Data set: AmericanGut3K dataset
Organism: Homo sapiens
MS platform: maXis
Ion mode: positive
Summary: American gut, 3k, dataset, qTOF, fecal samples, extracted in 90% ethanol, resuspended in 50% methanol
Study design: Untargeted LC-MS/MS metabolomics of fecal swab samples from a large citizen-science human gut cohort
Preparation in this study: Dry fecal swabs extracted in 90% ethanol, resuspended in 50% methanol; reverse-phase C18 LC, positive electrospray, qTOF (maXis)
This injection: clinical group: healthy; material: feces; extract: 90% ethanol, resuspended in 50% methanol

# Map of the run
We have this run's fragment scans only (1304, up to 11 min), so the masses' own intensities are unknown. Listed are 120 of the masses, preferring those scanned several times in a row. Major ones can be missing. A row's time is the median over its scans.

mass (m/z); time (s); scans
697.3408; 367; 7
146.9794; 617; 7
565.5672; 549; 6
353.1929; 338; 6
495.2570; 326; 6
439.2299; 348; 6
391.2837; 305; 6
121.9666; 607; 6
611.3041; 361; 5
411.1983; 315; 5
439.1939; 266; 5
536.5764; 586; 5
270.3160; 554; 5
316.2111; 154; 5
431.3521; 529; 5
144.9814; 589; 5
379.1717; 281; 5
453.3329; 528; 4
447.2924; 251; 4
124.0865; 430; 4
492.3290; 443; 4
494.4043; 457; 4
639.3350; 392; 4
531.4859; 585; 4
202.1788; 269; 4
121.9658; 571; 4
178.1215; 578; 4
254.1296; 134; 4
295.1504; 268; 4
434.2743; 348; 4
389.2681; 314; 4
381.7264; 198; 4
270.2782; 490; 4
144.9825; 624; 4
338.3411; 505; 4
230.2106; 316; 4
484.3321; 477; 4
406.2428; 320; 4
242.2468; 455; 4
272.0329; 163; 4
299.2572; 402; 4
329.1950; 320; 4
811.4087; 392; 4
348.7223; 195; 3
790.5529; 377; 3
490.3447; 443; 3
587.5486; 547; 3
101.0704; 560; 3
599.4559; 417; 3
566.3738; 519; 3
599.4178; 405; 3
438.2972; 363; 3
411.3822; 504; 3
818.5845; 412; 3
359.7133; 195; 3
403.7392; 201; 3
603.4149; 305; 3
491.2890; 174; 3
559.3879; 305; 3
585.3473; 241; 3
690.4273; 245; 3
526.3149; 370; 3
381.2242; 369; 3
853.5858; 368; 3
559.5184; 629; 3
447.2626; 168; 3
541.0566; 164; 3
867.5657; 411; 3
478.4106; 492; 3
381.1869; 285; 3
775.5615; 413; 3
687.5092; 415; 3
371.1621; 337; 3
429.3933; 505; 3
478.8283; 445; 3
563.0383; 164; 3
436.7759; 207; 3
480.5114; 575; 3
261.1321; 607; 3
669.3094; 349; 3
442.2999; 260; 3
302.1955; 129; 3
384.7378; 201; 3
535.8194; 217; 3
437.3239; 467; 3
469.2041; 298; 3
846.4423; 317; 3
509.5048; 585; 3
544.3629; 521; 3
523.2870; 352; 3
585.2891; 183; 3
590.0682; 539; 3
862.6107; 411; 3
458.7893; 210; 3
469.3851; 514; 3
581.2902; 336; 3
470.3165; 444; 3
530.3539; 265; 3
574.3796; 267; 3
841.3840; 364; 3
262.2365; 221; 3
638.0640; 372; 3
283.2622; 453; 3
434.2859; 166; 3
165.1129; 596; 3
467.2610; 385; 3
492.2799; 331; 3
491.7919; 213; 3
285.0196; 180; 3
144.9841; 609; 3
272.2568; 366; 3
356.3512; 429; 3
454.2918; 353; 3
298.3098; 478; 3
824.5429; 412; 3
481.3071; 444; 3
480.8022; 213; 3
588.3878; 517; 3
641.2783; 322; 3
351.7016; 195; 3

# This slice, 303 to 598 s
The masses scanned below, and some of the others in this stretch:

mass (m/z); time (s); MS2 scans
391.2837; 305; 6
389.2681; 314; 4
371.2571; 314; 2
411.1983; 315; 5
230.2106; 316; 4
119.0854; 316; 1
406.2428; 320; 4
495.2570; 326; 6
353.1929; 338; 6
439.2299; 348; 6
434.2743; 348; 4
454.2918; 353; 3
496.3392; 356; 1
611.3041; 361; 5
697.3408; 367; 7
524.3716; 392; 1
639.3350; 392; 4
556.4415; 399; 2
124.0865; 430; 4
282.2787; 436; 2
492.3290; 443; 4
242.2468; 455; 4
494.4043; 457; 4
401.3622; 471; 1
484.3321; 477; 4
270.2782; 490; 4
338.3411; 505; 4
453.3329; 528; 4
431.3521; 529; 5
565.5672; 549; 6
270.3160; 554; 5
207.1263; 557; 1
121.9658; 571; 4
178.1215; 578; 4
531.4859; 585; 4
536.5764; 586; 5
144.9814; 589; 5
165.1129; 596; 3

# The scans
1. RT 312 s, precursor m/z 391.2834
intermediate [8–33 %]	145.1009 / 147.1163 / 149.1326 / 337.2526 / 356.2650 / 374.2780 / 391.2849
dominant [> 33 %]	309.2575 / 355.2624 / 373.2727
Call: Losses: H2O (water) to 373.2727, H4O2 (two waters) to 355.2624. Level 2: 12-Ketolithocholic acid | C24H38O4 | [M+H]+ | C1(O)CCC2(C)C(CCC3C2CC(=O)C2(C)C(C(C)CCC(=O)O)CCC32)C1 Stereochemistry is not determined.

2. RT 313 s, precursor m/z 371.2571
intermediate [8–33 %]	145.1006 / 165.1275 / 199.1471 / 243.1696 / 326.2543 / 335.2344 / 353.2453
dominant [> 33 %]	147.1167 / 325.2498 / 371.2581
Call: Fragment formulas: 325.2498 C23H33O+, 147.1167 C11H15+. The ion is C24H35O3+. (p = 1.00)

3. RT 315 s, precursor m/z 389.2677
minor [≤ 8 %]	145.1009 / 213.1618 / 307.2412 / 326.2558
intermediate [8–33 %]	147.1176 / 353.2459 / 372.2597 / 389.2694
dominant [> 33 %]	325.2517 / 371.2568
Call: The ion is C24H37O4+. (p = 1.00) Class: Steroids and steroid derivatives.

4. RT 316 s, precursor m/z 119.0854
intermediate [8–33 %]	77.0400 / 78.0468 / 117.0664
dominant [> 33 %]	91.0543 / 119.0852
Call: The ion is C9H11+. (p = 1.00)

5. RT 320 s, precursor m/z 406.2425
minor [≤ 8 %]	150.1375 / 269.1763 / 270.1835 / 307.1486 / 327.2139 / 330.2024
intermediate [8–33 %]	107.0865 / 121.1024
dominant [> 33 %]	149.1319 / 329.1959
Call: Peaks explained: 329.1959 C17H29O6+, 327.2139 C18H31O5+, 149.1319 C11H17+. C19H36NO8+; most likely C19H32O8 as [M+NH4]+. No structure assigned. (p = 0.96) Class: Carboxylic acids and derivatives.

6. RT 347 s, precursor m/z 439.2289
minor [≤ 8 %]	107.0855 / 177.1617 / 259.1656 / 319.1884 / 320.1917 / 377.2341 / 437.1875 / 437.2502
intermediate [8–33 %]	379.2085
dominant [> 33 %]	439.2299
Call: Peaks explained: 259.1656 C15H24NaO2+, 107.0855 C8H11+. C21H36NaO8+; most likely C21H36O8 as [M+Na]+. No structure assigned. (p = 0.95)

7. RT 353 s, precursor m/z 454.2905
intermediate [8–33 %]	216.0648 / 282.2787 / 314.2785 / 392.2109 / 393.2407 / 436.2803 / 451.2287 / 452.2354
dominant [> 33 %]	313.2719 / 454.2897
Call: Assigned product ions: 436.2803 C21H43NO6P+, 393.2407 C19H38O6P+, 313.2719 C19H37O3+, 282.2787 C18H36NO+. Level 3: LPE 16:0 | C21H44NO7P | [M+H]+.

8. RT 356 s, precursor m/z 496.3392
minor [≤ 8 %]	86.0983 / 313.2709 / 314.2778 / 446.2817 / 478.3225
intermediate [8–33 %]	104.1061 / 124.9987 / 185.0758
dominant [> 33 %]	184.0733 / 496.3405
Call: LPC 16:0, C24H50NO7P, [M+H]+; lysophosphatidylcholine by its class-specific fragments. Branching and the place of the chain on the backbone are not determined.

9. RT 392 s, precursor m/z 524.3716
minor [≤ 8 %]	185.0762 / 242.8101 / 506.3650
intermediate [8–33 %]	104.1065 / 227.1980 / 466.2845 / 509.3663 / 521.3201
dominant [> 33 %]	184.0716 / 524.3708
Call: [M+H]+ of LPC 18:0, C26H54NO7P (rule-based lipid annotation).

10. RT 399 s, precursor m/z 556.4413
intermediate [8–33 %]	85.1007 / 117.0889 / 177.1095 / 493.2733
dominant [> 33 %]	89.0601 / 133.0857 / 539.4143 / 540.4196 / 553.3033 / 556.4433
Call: C28H62NO9+; most likely C28H58O9 as [M+NH4]+. No structure assigned. (p = 0.91). Class: Organooxygen compounds.
Candidates for C28H58O9 [M+NH4]+, with the chance of each: 0.49 Octaethylene glycol monododecyl ether, CCCCCCCCCCCCOCCOCCOCCOCCOCCOCCOCCOCCO; 0.51 other

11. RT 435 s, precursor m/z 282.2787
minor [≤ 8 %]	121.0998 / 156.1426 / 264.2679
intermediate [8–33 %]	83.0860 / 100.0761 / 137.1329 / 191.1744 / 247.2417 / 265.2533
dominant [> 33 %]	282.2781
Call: The ion is C18H36NO+. (p = 0.99)

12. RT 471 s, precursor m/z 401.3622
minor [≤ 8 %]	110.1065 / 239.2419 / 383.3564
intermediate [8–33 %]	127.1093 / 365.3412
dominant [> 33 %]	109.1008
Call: The ion is C24H49O4+. This ion alone may not settle the call. (p = 0.94)

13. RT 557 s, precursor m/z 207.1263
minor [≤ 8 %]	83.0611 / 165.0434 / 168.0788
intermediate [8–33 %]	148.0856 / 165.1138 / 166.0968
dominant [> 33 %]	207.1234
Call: Fragment formulas: 166.0968 C8H12N3O+, 165.1138 C8H13N4+, 148.0856 C8H10N3+, 83.0611 C4H7N2+. The ion is C10H15N4O+. (p = 0.92)

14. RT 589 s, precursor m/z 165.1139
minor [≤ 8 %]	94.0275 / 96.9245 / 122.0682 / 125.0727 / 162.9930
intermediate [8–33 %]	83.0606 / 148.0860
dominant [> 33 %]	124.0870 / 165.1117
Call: The ion is C8H13N4+. (p = 1.00)

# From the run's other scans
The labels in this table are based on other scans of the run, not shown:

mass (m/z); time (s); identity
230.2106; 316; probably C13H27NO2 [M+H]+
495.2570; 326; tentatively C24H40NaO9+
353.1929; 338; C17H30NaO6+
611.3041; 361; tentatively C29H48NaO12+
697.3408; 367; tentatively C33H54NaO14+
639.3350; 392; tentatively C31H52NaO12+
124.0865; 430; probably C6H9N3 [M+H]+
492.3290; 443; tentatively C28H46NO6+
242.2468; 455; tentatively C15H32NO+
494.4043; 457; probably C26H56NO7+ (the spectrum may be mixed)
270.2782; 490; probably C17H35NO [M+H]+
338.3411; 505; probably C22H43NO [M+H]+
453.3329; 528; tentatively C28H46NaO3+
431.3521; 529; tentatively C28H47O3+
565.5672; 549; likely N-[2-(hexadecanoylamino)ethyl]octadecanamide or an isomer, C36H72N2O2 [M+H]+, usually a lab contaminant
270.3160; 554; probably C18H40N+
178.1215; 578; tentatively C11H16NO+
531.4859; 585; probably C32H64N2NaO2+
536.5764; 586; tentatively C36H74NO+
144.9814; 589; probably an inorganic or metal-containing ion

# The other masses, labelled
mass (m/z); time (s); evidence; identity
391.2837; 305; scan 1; putatively 12-Ketolithocholic acid, C24H38O4 [M+H]+
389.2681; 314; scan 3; C24H37O4+
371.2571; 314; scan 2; C24H35O3+
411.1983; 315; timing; probably [M+Na]+ of the molecule that gives 406.2428 (C19H32O8)
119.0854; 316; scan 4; C9H11+
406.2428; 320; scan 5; probably C19H32O8 [M+NH4]+
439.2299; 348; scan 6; probably C21H36O8 [M+Na]+
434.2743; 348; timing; probably [M+NH4]+ of the molecule that gives 439.2299 (C21H36O8)
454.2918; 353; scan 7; LPE 16:0, C21H44NO7P [M+H]+
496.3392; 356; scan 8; LPC 16:0, C24H50NO7P [M+H]+
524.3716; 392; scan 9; LPC 18:0, C26H54NO7P [M+H]+
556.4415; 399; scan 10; probably C28H58O9 [M+NH4]+, in a PEG-type series, so probably a contaminant
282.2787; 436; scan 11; C18H36NO+
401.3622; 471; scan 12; probably C24H49O4+
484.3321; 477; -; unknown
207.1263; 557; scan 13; C10H15N4O+
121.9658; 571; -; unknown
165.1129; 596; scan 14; C8H13N4+

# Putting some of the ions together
- At 320 s, 2 masses probably come from one molecule, C19H32O8: 406.2428 [M+NH4]+ and 411.1983 [M+Na]+.
- At 348 s, 2 masses probably come from one molecule, C21H36O8: 439.2299 [M+Na]+ and 434.2743 [M+NH4]+.